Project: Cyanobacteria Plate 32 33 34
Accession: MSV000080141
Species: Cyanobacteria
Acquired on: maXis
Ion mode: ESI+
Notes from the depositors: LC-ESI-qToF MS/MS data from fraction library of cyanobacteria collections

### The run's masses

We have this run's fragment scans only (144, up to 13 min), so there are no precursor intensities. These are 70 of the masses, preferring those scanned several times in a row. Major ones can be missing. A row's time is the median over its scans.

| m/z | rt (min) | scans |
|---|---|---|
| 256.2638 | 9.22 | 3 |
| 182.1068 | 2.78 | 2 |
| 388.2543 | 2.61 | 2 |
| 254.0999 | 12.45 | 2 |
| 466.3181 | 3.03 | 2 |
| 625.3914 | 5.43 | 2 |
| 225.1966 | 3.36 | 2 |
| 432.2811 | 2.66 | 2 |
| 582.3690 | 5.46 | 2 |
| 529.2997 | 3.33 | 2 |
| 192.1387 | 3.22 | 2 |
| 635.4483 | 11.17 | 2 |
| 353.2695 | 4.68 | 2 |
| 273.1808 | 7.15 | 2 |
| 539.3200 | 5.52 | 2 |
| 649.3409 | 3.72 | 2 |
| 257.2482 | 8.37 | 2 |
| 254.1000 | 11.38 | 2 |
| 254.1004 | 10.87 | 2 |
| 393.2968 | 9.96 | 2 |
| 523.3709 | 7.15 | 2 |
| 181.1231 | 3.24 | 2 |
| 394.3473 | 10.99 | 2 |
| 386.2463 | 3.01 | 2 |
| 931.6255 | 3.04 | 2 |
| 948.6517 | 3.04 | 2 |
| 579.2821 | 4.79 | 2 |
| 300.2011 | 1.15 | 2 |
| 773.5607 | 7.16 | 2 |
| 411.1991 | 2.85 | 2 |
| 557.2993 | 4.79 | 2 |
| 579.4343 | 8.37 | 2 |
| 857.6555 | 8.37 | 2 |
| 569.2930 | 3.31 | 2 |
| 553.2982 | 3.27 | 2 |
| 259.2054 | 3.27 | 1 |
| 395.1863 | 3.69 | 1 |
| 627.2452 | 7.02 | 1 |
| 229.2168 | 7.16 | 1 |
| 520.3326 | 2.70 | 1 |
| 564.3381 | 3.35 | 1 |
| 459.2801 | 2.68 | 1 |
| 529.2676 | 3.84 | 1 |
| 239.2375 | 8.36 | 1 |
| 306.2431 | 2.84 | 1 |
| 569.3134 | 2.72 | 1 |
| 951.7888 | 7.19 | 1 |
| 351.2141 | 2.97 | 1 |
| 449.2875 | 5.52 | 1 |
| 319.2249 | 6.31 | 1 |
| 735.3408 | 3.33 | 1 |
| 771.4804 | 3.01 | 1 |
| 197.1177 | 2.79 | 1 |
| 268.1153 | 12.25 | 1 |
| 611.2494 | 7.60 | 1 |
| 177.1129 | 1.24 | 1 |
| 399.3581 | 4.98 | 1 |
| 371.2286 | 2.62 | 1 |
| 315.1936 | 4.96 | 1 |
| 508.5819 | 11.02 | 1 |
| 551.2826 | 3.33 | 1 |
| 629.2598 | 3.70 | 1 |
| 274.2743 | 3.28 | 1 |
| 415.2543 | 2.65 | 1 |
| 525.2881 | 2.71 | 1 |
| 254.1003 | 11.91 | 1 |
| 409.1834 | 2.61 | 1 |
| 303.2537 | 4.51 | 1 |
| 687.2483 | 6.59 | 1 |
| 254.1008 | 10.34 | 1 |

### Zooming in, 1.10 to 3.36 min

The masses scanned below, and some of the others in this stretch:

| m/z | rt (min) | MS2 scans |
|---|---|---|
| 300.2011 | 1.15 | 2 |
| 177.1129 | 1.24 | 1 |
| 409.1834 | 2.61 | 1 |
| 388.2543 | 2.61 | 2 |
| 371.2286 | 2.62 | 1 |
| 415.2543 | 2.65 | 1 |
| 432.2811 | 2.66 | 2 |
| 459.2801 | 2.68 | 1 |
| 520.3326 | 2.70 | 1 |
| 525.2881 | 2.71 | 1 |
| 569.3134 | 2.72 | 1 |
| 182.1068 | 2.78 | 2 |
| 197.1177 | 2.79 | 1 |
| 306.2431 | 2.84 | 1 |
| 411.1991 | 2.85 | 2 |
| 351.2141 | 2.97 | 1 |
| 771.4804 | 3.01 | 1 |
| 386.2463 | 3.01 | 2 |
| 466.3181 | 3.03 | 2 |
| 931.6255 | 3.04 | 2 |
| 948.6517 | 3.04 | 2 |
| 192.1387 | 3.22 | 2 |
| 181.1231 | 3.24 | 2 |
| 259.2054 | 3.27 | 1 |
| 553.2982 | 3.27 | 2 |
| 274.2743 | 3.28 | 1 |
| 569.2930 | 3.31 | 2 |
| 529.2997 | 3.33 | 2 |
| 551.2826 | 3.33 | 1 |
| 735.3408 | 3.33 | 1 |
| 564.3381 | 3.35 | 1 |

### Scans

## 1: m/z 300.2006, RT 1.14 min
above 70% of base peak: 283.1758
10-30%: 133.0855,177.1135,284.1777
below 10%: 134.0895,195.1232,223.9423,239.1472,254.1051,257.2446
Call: Hexaethylene glycol, OCCOCCOCCOCCOCCOCCO; C12H26O7, [M+NH4]+. No standard was run. Likely class: Organooxygen compounds.
Fragment ions:
133.0855 = C6H13O3+ (piece *CCOCCOCCO)
195.1232 = C8H19O5+ (piece *OCCOCCOCCOCCO)
239.1472 = C10H23O6+ (piece *OCCOCCOCCOCCOCCO)
283.1758 = C12H27O7+
Candidates for C12H26O7 [M+NH4]+, with the chance of each:
0.95 Hexaethylene glycol, OCCOCCOCCOCCOCCOCCO
0.05 something else

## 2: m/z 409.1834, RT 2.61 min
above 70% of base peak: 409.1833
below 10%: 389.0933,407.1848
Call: Composition C16H34KO9+; not identified further. Another ion of the same compound would help confirm this.

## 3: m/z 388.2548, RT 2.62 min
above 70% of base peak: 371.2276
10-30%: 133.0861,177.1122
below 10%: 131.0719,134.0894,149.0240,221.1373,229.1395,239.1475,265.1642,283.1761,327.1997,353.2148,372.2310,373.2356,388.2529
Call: Likely Octaethylene glycol, OCCOCCOCCOCCOCCOCCOCCOCCO (C16H34O9, [M+NH4]+). Likely class: Organooxygen compounds.
Fragment ions:
133.0861 = C6H13O3+ (piece *CCOCCOCCO)
177.1122 = C8H17O4+ (piece *CCOCCOCCOCCO)
327.1997 = C14H31O8+ (piece *OCCOCCOCCOCCOCCOCCOCCO)
371.2276 = C16H35O9+
388.2529 = C16H38NO9+ (precursor)
Candidates for C16H34O9 [M+NH4]+, with the chance of each:
0.89 Octaethylene glycol, OCCOCCOCCOCCOCCOCCOCCOCCO
0.11 something else

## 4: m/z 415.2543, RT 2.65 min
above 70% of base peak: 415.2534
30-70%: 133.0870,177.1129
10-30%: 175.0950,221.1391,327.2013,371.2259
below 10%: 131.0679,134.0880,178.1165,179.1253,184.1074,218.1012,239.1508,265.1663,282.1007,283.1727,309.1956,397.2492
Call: Composition C18H39O10+; not identified further. A better scan would help confirm this.

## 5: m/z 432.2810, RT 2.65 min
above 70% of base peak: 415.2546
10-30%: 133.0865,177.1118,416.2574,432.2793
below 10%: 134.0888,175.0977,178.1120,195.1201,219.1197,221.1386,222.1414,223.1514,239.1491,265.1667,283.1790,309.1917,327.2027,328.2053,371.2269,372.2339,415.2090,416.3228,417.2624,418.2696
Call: Likely Nonaethylene glycol, OCCOCCOCCOCCOCCOCCOCCOCCOCCO (C18H38O10, [M+NH4]+). Likely class: Organooxygen compounds.
Fragment ions:
133.0865 = C6H13O3+ (piece *CCOCCOCCO)
177.1118 = C8H17O4+ (piece *CCOCCOCCOCCO)
221.1386 = C10H21O5+ (piece *CCOCCOCCOCCOCCO)
371.2269 = C16H35O9+ (piece *OCCOCCOCCOCCOCCOCCOCCOCCO)
415.2546 = C18H39O10+
432.2793 = C18H42NO10+ (precursor)
Candidates for C18H38O10 [M+NH4]+, with the chance of each:
0.85 Nonaethylene glycol, OCCOCCOCCOCCOCCOCCOCCOCCOCCO
0.15 something else

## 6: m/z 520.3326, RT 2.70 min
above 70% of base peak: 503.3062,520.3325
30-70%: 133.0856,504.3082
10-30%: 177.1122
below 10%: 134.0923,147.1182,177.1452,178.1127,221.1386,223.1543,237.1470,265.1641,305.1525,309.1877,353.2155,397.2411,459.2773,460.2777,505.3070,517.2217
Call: Likely undecaethylene glycol, OCCOCCOCCOCCOCCOCCOCCOCCOCCOCCOCCO (C22H46O12, [M+NH4]+). Likely class: Organooxygen compounds.
Fragment ions:
133.0856 = C6H13O3+ (piece *CCOCCOCCO)
177.1122 = C8H17O4+ (piece *CCOCCOCCOCCO)
221.1386 = C10H21O5+ (piece *CCOCCOCCOCCOCCO)
237.1470 = C14H21O3+
265.1641 = C12H25O6+ (piece *CCOCCOCCOCCOCCOCCO)
459.2773 = C20H43O11+ (piece *OCCOCCOCCOCCOCCOCCOCCOCCOCCOCCO)
503.3062 = C22H47O12+
520.3325 = C22H50NO12+ (precursor)
Candidates for C22H46O12 [M+NH4]+, with the chance of each:
0.83 undecaethylene glycol, OCCOCCOCCOCCOCCOCCOCCOCCOCCOCCOCCO
0.17 something else

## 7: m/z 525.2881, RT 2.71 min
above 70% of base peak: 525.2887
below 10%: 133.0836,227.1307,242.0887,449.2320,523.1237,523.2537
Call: Elutes with scan 6, and the two masses fit one molecule, C22H46O12, as [M+NH4]+ there and [M+Na]+ here. That would make the ion C22H46NaO12+.

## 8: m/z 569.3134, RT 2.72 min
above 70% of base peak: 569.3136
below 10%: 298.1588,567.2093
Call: Ion formula probably C24H50NaO13+. Another ion of the same compound would help confirm this.

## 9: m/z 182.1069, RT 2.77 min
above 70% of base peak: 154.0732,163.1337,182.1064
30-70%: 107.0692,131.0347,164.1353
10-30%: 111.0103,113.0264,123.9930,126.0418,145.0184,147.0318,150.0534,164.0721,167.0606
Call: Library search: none. No confident formula.

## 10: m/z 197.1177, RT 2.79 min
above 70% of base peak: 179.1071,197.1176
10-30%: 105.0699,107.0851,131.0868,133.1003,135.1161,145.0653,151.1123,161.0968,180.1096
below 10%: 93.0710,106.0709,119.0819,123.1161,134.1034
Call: Likely Loliolide, CC1(C)CC(O)CC2(C)OC(=O)C=C12 (C11H16O3, [M+H]+). Likely class: Benzofurans.
Fragment ions:
105.0699 = C8H9+
107.0851 = C8H11+
123.1161 = C9H15+
133.1003 = C10H13+
135.1161 = C10H15+
145.0653 = C10H9O+
151.1123 = C10H15O+
161.0968 = C11H13O+
179.1071 = C11H15O2+
197.1176 = C11H17O3+ (precursor)
Candidates for C11H16O3 [M+H]+, with the chance of each:
0.82 Loliolide, CC1(C)CC(O)CC2(C)OC(=O)C=C12
0.18 something else

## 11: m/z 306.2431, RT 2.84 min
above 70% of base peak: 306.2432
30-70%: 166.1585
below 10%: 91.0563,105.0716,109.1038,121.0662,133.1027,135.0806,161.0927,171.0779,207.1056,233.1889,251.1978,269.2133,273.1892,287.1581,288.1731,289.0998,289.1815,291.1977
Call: Composition C19H32NO2+; not identified further.

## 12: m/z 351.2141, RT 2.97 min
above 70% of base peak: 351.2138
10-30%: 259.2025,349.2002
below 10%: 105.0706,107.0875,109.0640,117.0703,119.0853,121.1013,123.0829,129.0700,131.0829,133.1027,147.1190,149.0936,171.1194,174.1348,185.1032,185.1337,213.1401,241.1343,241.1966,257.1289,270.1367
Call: Ion formula probably C20H31O5+. A better scan would help confirm this.

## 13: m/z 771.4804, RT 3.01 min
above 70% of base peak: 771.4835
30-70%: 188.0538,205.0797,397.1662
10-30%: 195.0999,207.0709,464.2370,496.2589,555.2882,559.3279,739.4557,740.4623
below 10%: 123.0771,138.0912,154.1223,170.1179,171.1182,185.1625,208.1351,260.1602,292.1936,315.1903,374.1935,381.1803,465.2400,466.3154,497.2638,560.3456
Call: Likely formula C41H66N6O6S ([M+H]+, ion C41H67N6O6S+). Likely class: Peptidomimetics.
Fragment ions:
123.0771 = C3H11N2O3+
138.0912 = C8H12NO+
154.1223 = C9H16NO+
170.1179 = C9H16NO2+
205.0797 = C11H13N2S+
260.1602 = C11H22N3O4+
292.1936 = C14H30NO3S+
464.2370 = C27H34N3O2S+
496.2589 = C23H38N5O5S+
497.2638 = C28H37N2O6+
555.2882 = C31H43N2O5S+
739.4557 = C40H63N6O5S+
740.4623 = C40H64N6O5S+•
771.4835 = C41H67N6O6S+ (precursor)

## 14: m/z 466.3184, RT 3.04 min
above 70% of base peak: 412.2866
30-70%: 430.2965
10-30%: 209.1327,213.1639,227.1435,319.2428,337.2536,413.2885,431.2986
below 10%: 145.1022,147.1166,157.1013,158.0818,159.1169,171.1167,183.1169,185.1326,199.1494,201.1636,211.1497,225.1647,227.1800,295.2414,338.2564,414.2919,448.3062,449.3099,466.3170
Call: [M+H]+ of glycocholic acid (C26H43NO6); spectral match. CC(CCC(=O)NCC(=O)O)C1CCC2C3C(O)CC4CC(O)CCC4(C)C3CC(O)C12C.
Fragment ions:
157.1013 = C12H13+
158.0818 = C7H12NO3+ (piece *C(C)CCC(=O)NCC(=O)O)
159.1169 = C12H15+
171.1167 = C13H15+
183.1169 = C14H15+
185.1326 = C14H17+
199.1494 = C15H19+
201.1636 = C15H21+
209.1327 = C16H17+
213.1639 = C16H21+
225.1647 = C17H21+
227.1435 = C16H19O+
227.1800 = C17H23+
319.2428 = C24H31+
337.2536 = C24H33O+
412.2866 = C26H38NO3+
430.2965 = C26H40NO4+
448.3062 = C26H42NO5+
466.3170 = C26H44NO6+ (precursor)

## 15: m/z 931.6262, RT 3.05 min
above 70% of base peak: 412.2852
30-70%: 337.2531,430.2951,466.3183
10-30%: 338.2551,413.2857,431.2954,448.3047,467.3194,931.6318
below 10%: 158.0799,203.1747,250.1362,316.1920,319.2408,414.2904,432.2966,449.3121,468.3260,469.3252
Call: Appears at about the same time as scan 14, and the two masses fit one molecule, C26H43NO6, as [M+H]+ there and [2M+H]+ here. So this ion is probably C52H87N2O12+.
Fragment ions:
319.2408 = C24H31+
337.2531 = C24H33O+
412.2852 = C26H38NO3+
430.2951 = C26H40NO4+
431.2954 = C30H39O2+
448.3047 = C26H42NO5+
449.3121 = C23H45O8+
468.3260 = C33H42NO+
931.6318 = C52H87N2O12+ (precursor)

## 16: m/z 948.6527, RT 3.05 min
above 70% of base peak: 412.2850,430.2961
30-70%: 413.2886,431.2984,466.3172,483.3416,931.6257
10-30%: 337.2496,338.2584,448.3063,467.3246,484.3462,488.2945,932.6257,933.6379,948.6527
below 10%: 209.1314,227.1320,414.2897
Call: Comes out with scan 14, and together they fit one molecule, C26H43NO6, as [M+H]+ there and [2M+NH4]+ here. So this ion is probably C52H90N3O12+.
Fragment ions:
209.1314 = C16H17+
337.2496 = C19H33N2O3+
338.2584 = C22H32N3+
412.2850 = C26H38NO3+
430.2961 = C26H40NO4+
448.3063 = C26H42NO5+
466.3172 = C26H44NO6+
467.3246 = C29H43N2O3+
483.3416 = C26H47N2O6+
931.6257 = C52H87N2O12+
932.6257 = C51H86N3O12+
948.6527 = C52H90N3O12+ (precursor)

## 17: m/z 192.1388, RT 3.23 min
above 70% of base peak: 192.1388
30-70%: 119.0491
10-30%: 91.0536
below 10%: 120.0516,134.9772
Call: Composition C12H18NO+; not identified further. Likely class: Benzene and substituted derivatives.
Fragment ions:
91.0536 = C7H7+
119.0491 = C8H7O+
192.1388 = C12H18NO+ (precursor)

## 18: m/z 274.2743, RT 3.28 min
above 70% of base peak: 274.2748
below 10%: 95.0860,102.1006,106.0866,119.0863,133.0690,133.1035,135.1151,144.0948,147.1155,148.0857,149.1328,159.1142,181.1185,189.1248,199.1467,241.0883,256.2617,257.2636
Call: Ion formula probably C16H36NO2+.

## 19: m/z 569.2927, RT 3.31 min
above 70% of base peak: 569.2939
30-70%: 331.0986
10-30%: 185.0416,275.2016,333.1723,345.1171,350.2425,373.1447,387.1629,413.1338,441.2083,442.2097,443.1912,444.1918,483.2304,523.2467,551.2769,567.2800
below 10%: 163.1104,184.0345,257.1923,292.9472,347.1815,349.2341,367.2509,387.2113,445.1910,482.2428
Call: Likely formula C27H46O11 ([M+Na]+, ion C27H46NaO11+). Another ion of the same compound would help confirm this.
Fragment ions:
163.1104 = C9H16NaO+
185.0416 = C6H10NaO5+
275.2016 = C18H27O2+
331.0986 = C12H20NaO9+
347.1815 = C18H28NaO5+
349.2341 = C19H34NaO4+
373.1447 = C15H26NaO9+
387.2113 = C21H32NaO5+
441.2083 = C20H34NaO9+
569.2939 = C27H46NaO11+ (precursor)

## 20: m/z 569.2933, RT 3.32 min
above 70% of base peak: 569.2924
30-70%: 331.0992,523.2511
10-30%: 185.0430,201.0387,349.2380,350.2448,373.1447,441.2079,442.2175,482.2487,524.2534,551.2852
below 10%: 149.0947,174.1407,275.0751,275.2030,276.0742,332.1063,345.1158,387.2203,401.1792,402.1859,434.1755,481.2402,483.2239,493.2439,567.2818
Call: Likely formula C27H46O11 ([M+Na]+, ion C27H46NaO11+). Another ion of the same compound would help confirm this.
Fragment ions:
174.1407 = C13H18+•
185.0430 = C6H10NaO5+
201.0387 = C8H9O6+
331.0992 = C12H20NaO9+
349.2380 = C21H33O4+
373.1447 = C15H26NaO9+
387.2203 = C16H35O10+
441.2079 = C20H34NaO9+
523.2511 = C25H40NaO10+
551.2852 = C27H44NaO10+
569.2924 = C27H46NaO11+ (precursor)

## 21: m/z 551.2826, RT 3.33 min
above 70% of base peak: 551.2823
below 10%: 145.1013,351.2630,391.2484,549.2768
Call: Likely formula C27H44O10 ([M+Na]+, ion C27H44NaO10+). Another ion of the same compound would help confirm this.
Fragment ions:
145.1013 = C11H13+
391.2484 = C23H35O5+

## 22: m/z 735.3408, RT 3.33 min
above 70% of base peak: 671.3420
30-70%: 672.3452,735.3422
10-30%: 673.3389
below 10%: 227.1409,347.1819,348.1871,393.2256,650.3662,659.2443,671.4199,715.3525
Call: Likely formula C37H52N4O8S ([M+Na]+, ion C37H52N4NaO8S+). Another ion of the same compound would help confirm this.
Fragment ions:
227.1409 = C14H20NaO+
673.3389 = C36H50N4NaO5S+
735.3422 = C37H52N4NaO8S+ (precursor)

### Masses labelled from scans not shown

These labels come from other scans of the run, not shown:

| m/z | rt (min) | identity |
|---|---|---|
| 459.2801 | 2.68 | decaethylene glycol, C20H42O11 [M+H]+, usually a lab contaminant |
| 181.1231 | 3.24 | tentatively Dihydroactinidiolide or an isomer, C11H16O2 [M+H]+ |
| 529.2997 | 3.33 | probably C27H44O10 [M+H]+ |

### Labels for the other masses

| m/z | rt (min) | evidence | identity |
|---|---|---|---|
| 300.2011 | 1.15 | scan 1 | Hexaethylene glycol, C12H26O7 [M+NH4]+, usually a lab contaminant |
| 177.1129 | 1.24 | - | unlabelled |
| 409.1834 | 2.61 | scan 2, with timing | probably [M+K]+ of the molecule that gives 388.2543 (likely Octaethylene glycol), usually a lab contaminant |
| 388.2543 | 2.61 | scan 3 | likely Octaethylene glycol, C16H34O9 [M+NH4]+, usually a lab contaminant |
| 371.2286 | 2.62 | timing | probably [M+H]+ of the molecule that gives 388.2543 (likely Octaethylene glycol), usually a lab contaminant |
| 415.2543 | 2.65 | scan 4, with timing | probably [M+H]+ of the molecule that gives 432.2811 (likely Nonaethylene glycol), usually a lab contaminant |
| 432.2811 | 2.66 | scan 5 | likely Nonaethylene glycol, C18H38O10 [M+NH4]+, usually a lab contaminant |
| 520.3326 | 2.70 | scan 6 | likely undecaethylene glycol, C22H46O12 [M+NH4]+, usually a lab contaminant |
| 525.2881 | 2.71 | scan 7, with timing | probably [M+Na]+ of the molecule that gives 520.3326 (likely undecaethylene glycol), usually a lab contaminant |
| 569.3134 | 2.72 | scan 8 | tentatively C24H50NaO13+ |
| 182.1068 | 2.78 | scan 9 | unlabelled |
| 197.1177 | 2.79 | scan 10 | likely Loliolide, C11H16O3 [M+H]+ |
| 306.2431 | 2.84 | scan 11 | probably C19H32NO2+ |
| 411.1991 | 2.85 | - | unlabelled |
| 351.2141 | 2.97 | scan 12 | tentatively C20H31O5+ |
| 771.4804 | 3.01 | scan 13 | probably C41H66N6O6S [M+H]+ |
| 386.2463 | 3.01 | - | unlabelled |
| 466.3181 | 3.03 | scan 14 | putatively glycocholic acid, C26H43NO6 [M+H]+ |
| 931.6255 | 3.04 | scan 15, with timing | probably [2M+H]+ of the molecule that gives 466.3181 (putatively glycocholic acid) |
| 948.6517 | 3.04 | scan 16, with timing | probably [2M+NH4]+ of the molecule that gives 466.3181 (putatively glycocholic acid) |
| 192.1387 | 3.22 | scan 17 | C12H18NO+ |
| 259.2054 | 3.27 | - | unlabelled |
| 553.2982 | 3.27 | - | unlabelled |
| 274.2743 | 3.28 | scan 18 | tentatively C16H36NO2+ |
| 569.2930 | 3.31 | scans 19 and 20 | probably C27H46O11 [M+Na]+ |
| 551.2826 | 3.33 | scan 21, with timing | probably [M+Na]+ of the molecule that gives 529.2997 (C27H44O10) |
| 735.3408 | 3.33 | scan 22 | probably C37H52N4O8S [M+Na]+ |
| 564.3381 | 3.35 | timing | probably [M+NH4]+ of the molecule that gives 569.2930 (C27H46O11) |

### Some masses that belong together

- At 2.61 min, 3 masses probably come from one molecule, likely Octaethylene glycol (C16H34O9), usually a lab contaminant: 388.2543 [M+NH4]+, 371.2286 [M+H]+ and 409.1834 [M+K]+.
- At 2.66 min, 2 masses probably come from one molecule, likely Nonaethylene glycol (C18H38O10), usually a lab contaminant: 432.2811 [M+NH4]+ and 415.2543 [M+H]+.
- At 2.70 min, 2 masses probably come from one molecule, likely undecaethylene glycol (C22H46O12), usually a lab contaminant: 520.3326 [M+NH4]+ and 525.2881 [M+Na]+.
- At 3.03 min, 3 masses probably come from one molecule, putatively glycocholic acid (C26H43NO6): 466.3181 [M+H]+, 931.6255 [2M+H]+ and 948.6517 [2M+NH4]+.
- At 3.31 min, 2 masses probably come from one molecule, C27H46O11: 569.2930 [M+Na]+ and 564.3381 [M+NH4]+.
- At 3.33 min, 2 masses probably come from one molecule, C27H44O10: 529.2997 [M+H]+ and 551.2826 [M+Na]+.